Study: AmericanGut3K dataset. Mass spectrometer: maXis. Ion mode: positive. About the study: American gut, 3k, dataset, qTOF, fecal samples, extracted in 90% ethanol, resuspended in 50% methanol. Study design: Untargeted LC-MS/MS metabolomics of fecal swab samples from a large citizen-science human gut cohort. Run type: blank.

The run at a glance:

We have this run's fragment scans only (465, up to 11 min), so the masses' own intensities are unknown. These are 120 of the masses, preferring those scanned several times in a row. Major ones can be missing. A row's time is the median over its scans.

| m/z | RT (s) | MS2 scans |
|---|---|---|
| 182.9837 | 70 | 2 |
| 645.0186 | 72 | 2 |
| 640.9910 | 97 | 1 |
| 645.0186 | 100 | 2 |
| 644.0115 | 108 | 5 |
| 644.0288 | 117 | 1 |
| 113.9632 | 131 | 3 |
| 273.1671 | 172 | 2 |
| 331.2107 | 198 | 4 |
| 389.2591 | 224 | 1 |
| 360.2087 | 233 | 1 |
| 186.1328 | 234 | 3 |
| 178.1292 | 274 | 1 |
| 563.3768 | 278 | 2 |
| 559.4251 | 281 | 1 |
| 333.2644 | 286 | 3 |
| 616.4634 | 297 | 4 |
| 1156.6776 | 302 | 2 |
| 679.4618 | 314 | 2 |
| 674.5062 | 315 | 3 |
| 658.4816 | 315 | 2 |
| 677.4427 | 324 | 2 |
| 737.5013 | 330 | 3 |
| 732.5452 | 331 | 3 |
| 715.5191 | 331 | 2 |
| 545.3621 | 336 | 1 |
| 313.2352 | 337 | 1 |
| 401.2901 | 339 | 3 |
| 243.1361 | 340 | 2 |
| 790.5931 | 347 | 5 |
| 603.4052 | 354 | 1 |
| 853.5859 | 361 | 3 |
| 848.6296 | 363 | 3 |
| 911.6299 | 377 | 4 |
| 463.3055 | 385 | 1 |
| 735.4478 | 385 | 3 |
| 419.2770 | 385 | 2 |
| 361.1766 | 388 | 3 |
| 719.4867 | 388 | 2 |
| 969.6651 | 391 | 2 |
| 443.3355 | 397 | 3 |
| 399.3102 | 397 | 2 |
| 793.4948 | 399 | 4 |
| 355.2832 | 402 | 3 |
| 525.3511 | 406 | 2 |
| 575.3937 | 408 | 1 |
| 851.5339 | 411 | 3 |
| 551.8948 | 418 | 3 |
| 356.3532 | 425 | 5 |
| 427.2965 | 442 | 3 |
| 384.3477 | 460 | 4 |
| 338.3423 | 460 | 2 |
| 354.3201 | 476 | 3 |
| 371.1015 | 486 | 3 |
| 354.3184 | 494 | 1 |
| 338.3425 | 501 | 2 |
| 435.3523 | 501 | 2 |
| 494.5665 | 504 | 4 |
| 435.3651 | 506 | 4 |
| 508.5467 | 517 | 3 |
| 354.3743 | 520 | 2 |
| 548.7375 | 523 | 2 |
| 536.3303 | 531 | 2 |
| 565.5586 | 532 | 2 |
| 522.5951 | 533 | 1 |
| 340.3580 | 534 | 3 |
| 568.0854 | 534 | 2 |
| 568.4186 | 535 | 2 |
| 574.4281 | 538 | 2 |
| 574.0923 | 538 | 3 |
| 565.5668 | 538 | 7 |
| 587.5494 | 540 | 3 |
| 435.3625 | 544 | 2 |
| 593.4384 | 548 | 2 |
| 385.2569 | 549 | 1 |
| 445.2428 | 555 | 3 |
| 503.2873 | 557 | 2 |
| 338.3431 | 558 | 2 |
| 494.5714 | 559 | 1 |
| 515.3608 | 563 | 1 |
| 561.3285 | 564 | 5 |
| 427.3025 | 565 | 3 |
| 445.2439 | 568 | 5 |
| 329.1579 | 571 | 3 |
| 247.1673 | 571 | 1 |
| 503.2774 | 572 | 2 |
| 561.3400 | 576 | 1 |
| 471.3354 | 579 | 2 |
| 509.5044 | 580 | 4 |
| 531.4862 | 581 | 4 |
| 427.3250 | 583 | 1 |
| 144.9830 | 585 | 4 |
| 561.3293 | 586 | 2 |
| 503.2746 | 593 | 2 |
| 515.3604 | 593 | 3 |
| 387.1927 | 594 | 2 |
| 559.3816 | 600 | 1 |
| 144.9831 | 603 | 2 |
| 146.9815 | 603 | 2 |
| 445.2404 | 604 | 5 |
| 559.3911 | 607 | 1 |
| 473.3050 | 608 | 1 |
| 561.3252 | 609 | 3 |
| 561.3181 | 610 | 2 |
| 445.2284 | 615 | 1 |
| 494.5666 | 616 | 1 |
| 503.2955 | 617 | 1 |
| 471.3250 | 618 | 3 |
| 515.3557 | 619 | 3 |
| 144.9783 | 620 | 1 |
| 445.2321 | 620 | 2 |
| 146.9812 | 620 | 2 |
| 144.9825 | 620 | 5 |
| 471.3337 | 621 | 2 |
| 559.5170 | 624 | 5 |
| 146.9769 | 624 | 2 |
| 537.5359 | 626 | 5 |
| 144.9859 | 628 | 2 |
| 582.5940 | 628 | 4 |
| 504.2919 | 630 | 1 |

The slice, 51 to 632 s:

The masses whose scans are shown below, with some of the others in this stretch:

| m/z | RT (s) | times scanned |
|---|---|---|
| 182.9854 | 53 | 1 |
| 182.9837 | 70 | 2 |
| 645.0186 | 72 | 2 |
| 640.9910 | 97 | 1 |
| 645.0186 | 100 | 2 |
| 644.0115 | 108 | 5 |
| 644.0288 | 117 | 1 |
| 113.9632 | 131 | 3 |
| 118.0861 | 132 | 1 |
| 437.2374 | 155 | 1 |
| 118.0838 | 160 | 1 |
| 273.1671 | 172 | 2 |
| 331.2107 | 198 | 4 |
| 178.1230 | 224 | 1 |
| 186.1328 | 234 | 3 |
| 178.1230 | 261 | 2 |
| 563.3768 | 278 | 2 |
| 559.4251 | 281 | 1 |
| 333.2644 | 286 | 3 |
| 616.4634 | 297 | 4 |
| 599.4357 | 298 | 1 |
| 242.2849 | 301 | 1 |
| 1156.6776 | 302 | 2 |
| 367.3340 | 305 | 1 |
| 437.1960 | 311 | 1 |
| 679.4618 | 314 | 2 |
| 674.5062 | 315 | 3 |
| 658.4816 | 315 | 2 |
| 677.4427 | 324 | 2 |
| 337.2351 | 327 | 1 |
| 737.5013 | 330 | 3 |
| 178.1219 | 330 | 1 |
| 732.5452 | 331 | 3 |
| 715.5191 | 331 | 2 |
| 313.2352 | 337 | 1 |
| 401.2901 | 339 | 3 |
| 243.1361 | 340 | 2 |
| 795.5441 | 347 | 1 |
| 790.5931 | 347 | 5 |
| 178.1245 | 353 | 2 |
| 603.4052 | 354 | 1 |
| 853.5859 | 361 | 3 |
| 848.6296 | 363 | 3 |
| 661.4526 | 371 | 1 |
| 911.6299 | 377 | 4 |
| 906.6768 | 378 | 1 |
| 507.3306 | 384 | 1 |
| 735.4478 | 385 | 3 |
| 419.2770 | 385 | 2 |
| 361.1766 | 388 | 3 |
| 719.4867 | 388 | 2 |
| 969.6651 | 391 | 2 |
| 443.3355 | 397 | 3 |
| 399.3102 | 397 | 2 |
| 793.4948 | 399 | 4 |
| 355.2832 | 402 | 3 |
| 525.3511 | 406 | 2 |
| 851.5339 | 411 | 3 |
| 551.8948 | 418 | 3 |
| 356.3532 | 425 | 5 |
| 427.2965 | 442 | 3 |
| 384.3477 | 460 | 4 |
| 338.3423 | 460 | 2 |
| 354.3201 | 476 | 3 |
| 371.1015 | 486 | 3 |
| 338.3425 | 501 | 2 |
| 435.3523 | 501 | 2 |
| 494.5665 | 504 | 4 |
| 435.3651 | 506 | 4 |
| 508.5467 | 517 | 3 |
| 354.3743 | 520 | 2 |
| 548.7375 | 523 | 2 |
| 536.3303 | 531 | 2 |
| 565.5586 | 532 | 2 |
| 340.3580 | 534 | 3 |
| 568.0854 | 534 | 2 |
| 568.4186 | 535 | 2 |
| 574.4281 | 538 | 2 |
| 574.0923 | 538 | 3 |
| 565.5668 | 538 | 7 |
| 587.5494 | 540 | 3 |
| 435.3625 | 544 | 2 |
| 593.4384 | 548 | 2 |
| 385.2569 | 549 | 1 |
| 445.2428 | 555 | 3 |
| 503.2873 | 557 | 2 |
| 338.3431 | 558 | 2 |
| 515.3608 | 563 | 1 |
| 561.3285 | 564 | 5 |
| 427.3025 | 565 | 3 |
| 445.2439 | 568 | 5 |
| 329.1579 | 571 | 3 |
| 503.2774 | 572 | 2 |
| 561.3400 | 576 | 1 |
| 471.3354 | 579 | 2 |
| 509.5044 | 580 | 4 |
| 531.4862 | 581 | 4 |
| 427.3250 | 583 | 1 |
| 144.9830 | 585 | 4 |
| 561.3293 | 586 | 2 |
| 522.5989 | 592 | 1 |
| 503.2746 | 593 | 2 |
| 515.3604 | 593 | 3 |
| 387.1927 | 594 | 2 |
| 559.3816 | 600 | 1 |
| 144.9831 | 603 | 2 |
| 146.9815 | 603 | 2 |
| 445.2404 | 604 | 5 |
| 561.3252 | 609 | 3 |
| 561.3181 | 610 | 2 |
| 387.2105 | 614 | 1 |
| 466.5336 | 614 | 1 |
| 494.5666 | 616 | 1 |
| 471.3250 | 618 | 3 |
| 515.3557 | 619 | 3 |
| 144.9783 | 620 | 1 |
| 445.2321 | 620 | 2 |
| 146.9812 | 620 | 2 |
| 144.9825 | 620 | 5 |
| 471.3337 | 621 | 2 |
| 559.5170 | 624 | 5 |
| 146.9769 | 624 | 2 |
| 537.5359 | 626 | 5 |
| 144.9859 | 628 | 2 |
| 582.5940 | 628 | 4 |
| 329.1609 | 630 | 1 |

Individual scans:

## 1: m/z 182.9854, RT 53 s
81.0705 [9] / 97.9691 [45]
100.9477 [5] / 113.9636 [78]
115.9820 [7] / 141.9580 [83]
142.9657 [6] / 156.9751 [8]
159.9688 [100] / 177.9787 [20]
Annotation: Likely inorganic or metal-containing ion. Confidence 0.80.

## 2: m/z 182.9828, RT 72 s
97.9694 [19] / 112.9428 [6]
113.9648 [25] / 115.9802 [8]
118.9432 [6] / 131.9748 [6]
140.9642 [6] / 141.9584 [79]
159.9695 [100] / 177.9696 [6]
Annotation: Likely inorganic or metal-containing ion. Confidence 0.80.

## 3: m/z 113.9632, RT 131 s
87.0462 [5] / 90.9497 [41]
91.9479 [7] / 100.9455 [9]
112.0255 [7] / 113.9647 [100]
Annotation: Probably not a sample metabolite as such: iron adduct ion, FeC2H4NO+. A better scan would help confirm this. Confidence 0.94.

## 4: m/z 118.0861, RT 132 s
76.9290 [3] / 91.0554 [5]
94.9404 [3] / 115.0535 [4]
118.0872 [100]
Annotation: Ion formula C5H12NO2+; adduct and structure open.

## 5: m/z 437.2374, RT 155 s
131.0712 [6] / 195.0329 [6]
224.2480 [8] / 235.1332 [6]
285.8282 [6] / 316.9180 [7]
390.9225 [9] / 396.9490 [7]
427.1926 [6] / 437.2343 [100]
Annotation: Best ion formula, uncertain: C18H38NaO10+. Another ion of the same compound would help confirm this.

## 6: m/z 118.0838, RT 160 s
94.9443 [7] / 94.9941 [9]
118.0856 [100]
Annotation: Best ion formula, uncertain: C5H12NO2+.

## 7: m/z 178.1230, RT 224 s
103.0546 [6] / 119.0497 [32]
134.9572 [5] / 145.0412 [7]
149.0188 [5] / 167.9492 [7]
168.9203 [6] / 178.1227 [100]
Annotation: Best ion formula, uncertain: C11H16NO+. Confidence 0.73.
Annotated peaks:
- 103.0546 C8H7+ loss of C3H9NO
- 119.0497 C8H7O+ loss of C3H9N
- 178.1227 C11H16NO+ precursor

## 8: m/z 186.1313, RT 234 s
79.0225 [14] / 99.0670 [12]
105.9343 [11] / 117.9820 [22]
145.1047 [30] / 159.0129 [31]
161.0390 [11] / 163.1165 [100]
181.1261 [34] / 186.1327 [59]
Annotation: Unassigned.

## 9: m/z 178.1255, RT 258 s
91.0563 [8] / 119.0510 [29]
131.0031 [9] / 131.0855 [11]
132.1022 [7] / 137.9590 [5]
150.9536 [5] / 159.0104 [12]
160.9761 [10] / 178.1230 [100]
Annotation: Losses from the precursor: C3H9N to 119.0510.

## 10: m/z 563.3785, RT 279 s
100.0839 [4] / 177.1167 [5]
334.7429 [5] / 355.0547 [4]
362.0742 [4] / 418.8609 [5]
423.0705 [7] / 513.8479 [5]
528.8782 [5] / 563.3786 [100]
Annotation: Best ion formula, uncertain: C27H56NaO10+. Another ion of the same compound would help confirm this.

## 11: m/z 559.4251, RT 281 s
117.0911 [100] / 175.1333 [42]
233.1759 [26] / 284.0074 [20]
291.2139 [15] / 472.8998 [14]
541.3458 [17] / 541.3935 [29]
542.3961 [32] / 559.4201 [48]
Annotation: Losses from the precursor: NH3 to 542.3961. By mass alone: 117.0911 C6H13O2+.

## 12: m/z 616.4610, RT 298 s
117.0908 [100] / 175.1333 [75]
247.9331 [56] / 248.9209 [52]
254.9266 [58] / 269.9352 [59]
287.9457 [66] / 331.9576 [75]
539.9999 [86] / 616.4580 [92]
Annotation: Best ion formula, uncertain: C30H66NO11+. A better scan would help confirm this. Some main peaks are unassigned, so the spectrum may be mixed.

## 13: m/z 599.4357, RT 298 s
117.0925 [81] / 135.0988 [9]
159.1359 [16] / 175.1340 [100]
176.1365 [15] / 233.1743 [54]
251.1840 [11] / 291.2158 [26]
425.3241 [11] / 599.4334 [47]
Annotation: Ion formula C30H63O11+; adduct and structure open. A better scan would help confirm this.

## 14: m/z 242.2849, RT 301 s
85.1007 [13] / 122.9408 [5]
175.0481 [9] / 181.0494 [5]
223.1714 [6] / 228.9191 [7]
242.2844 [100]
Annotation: Ion formula C16H36N+; adduct and structure open.

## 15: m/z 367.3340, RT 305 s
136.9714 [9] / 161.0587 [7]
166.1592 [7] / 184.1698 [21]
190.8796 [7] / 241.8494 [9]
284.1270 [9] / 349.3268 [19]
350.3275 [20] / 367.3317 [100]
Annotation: Best ion formula, uncertain: C22H43N2O2+. A better scan would help confirm this.

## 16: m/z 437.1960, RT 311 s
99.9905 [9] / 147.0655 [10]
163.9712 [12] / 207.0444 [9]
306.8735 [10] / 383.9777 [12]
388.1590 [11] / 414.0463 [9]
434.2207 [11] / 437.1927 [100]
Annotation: Best ion formula, uncertain: C24H30NaO6+. A better scan would help confirm this.

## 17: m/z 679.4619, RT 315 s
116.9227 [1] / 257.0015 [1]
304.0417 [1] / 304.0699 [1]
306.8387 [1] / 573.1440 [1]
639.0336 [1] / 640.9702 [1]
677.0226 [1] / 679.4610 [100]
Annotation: Best ion formula, uncertain: C33H68NaO12+. Another ion of the same compound would help confirm this.

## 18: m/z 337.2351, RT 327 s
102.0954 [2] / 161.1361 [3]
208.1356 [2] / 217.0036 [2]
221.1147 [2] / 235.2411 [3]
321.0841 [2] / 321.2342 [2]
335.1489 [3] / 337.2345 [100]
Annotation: Best ion formula, uncertain: C20H33O4+. A better scan would help confirm this.

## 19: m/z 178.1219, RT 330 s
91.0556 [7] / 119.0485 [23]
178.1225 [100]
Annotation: Ion formula C11H16NO+; adduct and structure open. Confidence 1.00.
Annotated peaks:
- 119.0485 C8H7O+ loss of C3H9N
- 178.1225 C11H16NO+ precursor

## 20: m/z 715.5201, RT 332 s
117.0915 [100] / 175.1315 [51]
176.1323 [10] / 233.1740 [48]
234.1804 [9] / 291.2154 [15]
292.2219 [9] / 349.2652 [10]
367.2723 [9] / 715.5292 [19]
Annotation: [M+H]+ of C36H74O13, probably PPG (12), CC(O)COC(C)COC(C)COC(C)COC(C)COC(C)COC(C)COC(C)COC(C)COC(C)COC(C)COC(C)CO. A better scan would help confirm this. Confidence 0.70.
Chance of each structure for C36H74O13 [M+H]+:
- 70% PPG (12), CC(O)COC(C)COC(C)COC(C)COC(C)COC(C)COC(C)COC(C)COC(C)COC(C)COC(C)COC(C)CO
- 30% not listed
Annotated peaks:
- 117.0915 C6H13O2+
- 175.1315 C9H19O3+
- 233.1740 C12H25O4+
- 291.2154 C15H31O5+

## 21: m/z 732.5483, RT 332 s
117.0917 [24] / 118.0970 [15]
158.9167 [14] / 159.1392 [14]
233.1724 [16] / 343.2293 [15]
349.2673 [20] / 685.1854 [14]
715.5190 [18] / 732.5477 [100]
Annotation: Comes out with scan 20, and together they fit one molecule, C36H74O13, as [M+H]+ there and [M+NH4]+ here. That would make the ion C36H78NO13+.

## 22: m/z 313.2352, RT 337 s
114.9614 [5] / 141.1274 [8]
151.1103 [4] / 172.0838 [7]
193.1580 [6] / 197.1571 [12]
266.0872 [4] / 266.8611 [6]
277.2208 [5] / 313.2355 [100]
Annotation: Best ion formula, uncertain: C18H33O4+. A better scan would help confirm this.

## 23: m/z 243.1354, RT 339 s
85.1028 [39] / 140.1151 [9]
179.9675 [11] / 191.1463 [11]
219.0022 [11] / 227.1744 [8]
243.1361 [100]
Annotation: Best ion formula, uncertain: C14H20NaO2+. A better scan would help confirm this.

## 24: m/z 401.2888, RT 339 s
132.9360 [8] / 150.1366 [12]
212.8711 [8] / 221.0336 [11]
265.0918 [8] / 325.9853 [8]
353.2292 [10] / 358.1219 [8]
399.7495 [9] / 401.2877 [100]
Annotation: Best ion formula, uncertain: C20H42NaO6+. Another ion of the same compound would help confirm this.

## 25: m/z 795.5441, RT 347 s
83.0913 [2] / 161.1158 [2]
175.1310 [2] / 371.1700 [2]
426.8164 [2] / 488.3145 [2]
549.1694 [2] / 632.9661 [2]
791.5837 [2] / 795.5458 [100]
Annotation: Best ion formula, uncertain: C39H80NaO14+. Another ion of the same compound would help confirm this.

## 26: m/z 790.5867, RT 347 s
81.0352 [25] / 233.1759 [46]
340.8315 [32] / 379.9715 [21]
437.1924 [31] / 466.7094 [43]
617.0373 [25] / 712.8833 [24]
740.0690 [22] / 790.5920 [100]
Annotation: Best ion formula, uncertain: C39H84NO14+. A better scan would help confirm this. Some main peaks are unassigned, so the spectrum may be mixed.

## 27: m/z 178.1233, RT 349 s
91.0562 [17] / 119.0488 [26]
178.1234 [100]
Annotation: Ion formula C11H16NO+; adduct and structure open. Confidence 1.00.
Chance of each structure for C11H16NO [M]+:
- 28% trimethyl(phenacyl)azanium, C[N+](C)(C)CC(=O)c1ccccc1
- 18% (2-formylphenyl)methyl-trimethylazanium, C[N+](C)(C)Cc1ccccc1C=O
- 13% [(E)-2-(4-hydroxyphenyl)ethenyl]-trimethylazanium, C[N+](C)(C)C=Cc1ccc(O)cc1
- 5% trimethyl-(4-methylbenzoyl)azanium, Cc1ccc(C(=O)[N+](C)(C)C)cc1
- 36% not listed
Annotated peaks:
- 119.0488 C8H7O+ loss of C3H9N
- 178.1234 C11H16NO+ precursor

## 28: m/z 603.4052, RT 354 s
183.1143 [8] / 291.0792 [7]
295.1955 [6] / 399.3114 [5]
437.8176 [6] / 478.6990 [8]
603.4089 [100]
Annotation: Best ion formula, uncertain: C30H60NaO10+. Another ion of the same compound would help confirm this.

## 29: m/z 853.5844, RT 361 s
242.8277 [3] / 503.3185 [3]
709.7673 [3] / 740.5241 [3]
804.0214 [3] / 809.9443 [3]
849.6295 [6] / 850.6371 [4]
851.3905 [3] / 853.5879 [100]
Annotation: Best ion formula, uncertain: C42H86NaO15+. Another ion of the same compound would help confirm this.

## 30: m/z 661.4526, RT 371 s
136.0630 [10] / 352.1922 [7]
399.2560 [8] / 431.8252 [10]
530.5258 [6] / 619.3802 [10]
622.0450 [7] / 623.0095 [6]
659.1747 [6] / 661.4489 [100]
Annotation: Best ion formula, uncertain: C35H65O11+. A better scan would help confirm this.

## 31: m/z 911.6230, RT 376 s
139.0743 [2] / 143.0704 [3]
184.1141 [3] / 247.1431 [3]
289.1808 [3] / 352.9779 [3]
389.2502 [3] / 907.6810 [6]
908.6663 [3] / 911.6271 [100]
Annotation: Best ion formula, uncertain: C45H92NaO16+. Another ion of the same compound would help confirm this.

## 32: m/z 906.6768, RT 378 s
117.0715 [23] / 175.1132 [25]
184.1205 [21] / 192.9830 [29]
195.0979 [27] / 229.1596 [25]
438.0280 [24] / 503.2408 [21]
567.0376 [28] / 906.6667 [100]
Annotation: Best ion formula, uncertain: C45H96NO16+. A better scan would help confirm this.

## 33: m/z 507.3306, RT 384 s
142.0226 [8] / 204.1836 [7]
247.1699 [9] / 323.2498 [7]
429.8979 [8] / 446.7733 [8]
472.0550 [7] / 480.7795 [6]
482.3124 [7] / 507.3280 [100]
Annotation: Ion formula C27H48NaO7+; adduct and structure open. A better scan would help confirm this.

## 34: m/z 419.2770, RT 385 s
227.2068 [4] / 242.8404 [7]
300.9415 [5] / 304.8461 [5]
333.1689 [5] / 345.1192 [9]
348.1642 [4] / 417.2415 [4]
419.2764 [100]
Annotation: Best ion formula, uncertain: C25H39O5+. A better scan would help confirm this.

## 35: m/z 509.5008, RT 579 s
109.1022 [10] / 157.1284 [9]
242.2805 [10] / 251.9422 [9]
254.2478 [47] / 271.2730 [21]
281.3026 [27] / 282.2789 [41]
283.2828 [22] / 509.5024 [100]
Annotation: Best ion formula, uncertain: C32H65N2O2+. A better scan would help confirm this.

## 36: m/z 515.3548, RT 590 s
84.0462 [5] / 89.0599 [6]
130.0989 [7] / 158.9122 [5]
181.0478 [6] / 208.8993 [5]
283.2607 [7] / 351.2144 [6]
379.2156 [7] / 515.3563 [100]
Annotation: Best ion formula, uncertain: C28H51O8+. A better scan would help confirm this.

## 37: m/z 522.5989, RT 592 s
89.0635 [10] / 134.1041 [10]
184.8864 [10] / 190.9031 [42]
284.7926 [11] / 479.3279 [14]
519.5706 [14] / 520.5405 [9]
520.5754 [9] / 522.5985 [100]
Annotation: Best ion formula, uncertain: C36H76N+. A better scan would help confirm this.

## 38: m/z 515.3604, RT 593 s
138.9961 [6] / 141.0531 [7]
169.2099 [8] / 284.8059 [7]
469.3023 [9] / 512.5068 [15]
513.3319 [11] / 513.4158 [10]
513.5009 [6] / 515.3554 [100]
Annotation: Best ion formula, uncertain: C28H51O8+. A better scan would help confirm this.

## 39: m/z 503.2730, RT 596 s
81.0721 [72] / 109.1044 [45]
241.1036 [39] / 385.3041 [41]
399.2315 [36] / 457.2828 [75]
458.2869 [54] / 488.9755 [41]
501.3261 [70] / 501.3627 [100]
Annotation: Not annotated.

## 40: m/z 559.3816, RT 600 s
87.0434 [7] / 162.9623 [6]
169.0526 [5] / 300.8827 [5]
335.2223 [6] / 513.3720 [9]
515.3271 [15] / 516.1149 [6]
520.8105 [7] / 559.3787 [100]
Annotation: By mass alone: 87.0434 C4H7O2+.

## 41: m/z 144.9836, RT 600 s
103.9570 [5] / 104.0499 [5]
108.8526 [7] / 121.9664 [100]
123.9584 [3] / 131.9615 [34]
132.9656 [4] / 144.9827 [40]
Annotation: Best ion formula, uncertain: C5H2N2NaS+. A better scan would help confirm this. Some main peaks are unassigned, so the spectrum may be mixed.

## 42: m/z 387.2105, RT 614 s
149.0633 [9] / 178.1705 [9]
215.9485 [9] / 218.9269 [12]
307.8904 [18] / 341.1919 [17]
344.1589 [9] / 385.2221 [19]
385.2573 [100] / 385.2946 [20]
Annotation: Best ion formula, uncertain: C22H31N2O2S+. A better scan would help confirm this.

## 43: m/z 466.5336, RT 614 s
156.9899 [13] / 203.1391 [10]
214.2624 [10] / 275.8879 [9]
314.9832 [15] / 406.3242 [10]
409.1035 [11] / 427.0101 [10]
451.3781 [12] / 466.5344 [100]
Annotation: Best ion formula, uncertain: C32H68N+.

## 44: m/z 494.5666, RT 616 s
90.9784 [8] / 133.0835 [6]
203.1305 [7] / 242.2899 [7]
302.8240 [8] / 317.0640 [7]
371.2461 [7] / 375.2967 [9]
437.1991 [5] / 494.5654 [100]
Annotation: Best ion formula, uncertain: C34H72N+. A better scan would help confirm this.

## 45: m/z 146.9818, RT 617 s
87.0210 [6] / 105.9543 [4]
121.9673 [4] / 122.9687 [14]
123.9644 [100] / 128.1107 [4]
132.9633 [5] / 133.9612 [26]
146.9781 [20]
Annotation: Likely inorganic or metal-containing ion. Confidence 0.80.

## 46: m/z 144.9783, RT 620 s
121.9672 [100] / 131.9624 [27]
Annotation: Likely inorganic or metal-containing ion. Confidence 0.80.

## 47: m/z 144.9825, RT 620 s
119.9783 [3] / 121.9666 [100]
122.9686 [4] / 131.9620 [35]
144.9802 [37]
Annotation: Likely inorganic or metal-containing ion. Confidence 0.80.

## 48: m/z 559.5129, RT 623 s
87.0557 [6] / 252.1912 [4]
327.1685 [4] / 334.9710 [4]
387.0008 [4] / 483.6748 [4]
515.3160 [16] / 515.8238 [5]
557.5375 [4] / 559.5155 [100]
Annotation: By mass alone: 87.0557 C3H7N2O+.

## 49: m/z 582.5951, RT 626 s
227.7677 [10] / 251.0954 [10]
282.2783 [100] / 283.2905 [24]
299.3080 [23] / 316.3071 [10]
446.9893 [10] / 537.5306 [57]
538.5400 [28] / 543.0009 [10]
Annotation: Tentatively N-[2-(hexadecanoylamino)ethyl]octadecanamide, CCCCCCCCCCCCCCCCCC(=O)NCCNC(=O)CCCCCCCCCCCCCCC or a related isomer (C36H72N2O2, [M+NH4]+). A better scan would help confirm this. Confidence 0.67.
Annotated peaks:
- 282.2783 C18H36NO+

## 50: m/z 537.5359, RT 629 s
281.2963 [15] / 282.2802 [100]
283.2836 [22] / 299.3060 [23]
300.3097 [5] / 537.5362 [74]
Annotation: Tentatively N-[2-(hexadecanoylamino)ethyl]hexadecanamide, CCCCCCCCCCCCCCCC(=O)NCCNC(=O)CCCCCCCCCCCCCCC or a related isomer (C34H68N2O2, [M+H]+). Confidence 0.68.
Annotated peaks:
- 281.2963 C18H37N2+
- 282.2802 C18H36NO+
- 299.3060 C18H39N2O+
- 537.5362 C34H69N2O2+ precursor

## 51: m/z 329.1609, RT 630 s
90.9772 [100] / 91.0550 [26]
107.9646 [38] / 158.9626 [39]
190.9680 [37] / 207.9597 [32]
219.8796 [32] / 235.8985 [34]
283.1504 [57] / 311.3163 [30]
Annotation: By mass alone: 91.0550 C7H7+. Possible markers: 91.0550 (benzyl or tropylium).

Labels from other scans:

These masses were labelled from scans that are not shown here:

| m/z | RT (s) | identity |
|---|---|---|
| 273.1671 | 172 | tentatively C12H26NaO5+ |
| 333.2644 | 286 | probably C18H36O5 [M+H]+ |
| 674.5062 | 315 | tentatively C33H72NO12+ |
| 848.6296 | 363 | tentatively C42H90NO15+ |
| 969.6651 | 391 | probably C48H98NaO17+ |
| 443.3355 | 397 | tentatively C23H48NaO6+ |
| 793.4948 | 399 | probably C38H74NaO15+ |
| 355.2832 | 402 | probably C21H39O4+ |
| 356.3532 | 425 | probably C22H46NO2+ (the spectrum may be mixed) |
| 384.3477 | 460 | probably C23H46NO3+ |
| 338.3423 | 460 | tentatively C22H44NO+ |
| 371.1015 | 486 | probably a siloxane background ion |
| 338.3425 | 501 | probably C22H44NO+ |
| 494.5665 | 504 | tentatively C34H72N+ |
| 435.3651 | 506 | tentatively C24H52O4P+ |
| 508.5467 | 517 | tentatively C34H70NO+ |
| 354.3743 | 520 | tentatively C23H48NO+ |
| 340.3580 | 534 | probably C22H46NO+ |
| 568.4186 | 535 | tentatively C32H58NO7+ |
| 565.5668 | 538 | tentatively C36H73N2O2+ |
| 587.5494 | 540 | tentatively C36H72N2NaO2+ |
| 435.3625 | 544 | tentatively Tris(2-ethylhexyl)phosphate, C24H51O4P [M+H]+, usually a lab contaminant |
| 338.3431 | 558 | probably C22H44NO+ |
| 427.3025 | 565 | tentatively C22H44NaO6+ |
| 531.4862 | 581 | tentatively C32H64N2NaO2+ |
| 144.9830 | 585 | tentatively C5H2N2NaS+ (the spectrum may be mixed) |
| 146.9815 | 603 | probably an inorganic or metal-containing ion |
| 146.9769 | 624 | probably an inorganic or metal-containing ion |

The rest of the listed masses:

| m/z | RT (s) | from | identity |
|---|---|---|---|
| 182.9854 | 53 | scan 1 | probably an inorganic or metal-containing ion |
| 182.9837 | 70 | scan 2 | probably an inorganic or metal-containing ion |
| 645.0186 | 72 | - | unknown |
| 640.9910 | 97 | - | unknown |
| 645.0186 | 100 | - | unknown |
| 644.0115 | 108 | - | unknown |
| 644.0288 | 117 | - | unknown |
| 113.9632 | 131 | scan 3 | probably an iron adduct ion |
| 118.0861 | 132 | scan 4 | probably C5H12NO2+ |
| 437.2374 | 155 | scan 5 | tentatively C18H38NaO10+ |
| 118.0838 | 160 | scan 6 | tentatively C5H12NO2+ |
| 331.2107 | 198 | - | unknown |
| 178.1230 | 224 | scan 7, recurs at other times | tentatively C11H16NO+ (perhaps background, or a peak's tail) |
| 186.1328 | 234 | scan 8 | unknown |
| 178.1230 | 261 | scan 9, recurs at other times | unknown (perhaps background, or a peak's tail) |
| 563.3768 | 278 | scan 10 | tentatively C27H56NaO10+ |
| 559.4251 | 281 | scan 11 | unknown |
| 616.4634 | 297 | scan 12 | tentatively C30H66NO11+ (the spectrum may be mixed) |
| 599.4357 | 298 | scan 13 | probably C30H63O11+ |
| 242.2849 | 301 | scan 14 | probably C16H36N+ |
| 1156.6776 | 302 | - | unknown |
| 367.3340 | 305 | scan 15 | tentatively C22H43N2O2+ |
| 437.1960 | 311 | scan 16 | tentatively C24H30NaO6+ |
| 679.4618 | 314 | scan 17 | tentatively C33H68NaO12+ |
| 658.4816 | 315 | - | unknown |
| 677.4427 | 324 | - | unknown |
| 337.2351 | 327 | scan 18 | tentatively C20H33O4+ |
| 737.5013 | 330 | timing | probably [M+Na]+ of the molecule that gives 715.5191 (likely PPG (12)), usually a lab contaminant |
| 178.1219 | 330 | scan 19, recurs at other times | C11H16NO+ (perhaps background, or a peak's tail) |
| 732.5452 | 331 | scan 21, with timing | probably [M+NH4]+ of the molecule that gives 715.5191 (likely PPG (12)), usually a lab contaminant |
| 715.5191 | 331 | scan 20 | likely PPG (12), C36H74O13 [M+H]+, usually a lab contaminant |
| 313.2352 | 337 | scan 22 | tentatively C18H33O4+ |
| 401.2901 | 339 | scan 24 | tentatively C20H42NaO6+ |
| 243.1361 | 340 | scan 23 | tentatively C14H20NaO2+ |
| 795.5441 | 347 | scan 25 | tentatively C39H80NaO14+ |
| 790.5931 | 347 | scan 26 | tentatively C39H84NO14+ (the spectrum may be mixed) |
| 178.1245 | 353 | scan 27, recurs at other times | C11H16NO+ (perhaps background, or a peak's tail) |
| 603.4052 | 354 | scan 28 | tentatively C30H60NaO10+ |
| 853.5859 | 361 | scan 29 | tentatively C42H86NaO15+ |
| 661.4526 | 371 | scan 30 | tentatively C35H65O11+ |
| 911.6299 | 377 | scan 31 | tentatively C45H92NaO16+ |
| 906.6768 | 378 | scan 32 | tentatively C45H96NO16+ |
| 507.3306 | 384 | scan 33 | probably C27H48NaO7+ |
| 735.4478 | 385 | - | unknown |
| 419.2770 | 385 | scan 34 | tentatively C25H39O5+ |
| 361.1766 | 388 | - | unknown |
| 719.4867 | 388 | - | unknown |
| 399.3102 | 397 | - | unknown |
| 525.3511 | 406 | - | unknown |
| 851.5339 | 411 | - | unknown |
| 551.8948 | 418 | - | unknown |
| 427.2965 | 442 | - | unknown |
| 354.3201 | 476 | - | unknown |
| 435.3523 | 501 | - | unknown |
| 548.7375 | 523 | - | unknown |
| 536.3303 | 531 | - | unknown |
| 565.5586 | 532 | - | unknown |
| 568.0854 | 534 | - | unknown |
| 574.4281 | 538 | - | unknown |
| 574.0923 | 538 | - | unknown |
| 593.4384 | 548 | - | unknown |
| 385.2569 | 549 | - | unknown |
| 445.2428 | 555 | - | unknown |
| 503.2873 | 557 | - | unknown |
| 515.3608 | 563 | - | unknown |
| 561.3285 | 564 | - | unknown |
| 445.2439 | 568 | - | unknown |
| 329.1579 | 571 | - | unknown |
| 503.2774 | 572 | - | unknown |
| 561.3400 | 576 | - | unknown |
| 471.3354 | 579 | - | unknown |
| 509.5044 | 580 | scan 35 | tentatively C32H65N2O2+ |
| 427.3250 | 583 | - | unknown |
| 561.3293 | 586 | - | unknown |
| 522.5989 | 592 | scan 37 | tentatively C36H76N+ |
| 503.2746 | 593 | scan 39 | unknown |
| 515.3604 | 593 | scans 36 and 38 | tentatively C28H51O8+ |
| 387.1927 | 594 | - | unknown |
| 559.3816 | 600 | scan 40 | unknown |
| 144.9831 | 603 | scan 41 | tentatively C5H2N2NaS+ (the spectrum may be mixed) |
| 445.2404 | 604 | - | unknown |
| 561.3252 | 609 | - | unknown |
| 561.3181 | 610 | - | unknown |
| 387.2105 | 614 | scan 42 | tentatively C22H31N2O2S+ |
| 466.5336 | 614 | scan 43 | tentatively C32H68N+ |
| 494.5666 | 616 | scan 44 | tentatively C34H72N+ |
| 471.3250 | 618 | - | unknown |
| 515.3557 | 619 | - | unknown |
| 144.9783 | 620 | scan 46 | probably an inorganic or metal-containing ion |
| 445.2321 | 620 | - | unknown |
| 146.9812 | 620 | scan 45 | probably an inorganic or metal-containing ion |
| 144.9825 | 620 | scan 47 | probably an inorganic or metal-containing ion |
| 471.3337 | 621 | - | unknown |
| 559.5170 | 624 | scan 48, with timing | probably [M+Na]+ of the molecule that gives 537.5359 (tentatively N-[2-(hexadecanoylamino)ethyl]hexadecanamide or an isomer), usually a lab contaminant |
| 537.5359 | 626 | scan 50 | tentatively N-[2-(hexadecanoylamino)ethyl]hexadecanamide or an isomer, C34H68N2O2 [M+H]+, usually a lab contaminant |
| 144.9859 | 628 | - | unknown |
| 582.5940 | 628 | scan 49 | tentatively N-[2-(hexadecanoylamino)ethyl]octadecanamide or an isomer, C36H72N2O2 [M+NH4]+, usually a lab contaminant |
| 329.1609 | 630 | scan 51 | unknown |

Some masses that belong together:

- At 331 s, 3 masses probably come from one molecule, likely PPG (12) (C36H74O13), usually a lab contaminant: 715.5191 [M+H]+, 737.5013 [M+Na]+ and 732.5452 [M+NH4]+.
- At 626 s, 2 masses probably come from one molecule, tentatively N-[2-(hexadecanoylamino)ethyl]hexadecanamide or an isomer (C34H68N2O2), usually a lab contaminant: 537.5359 [M+H]+ and 559.5170 [M+Na]+.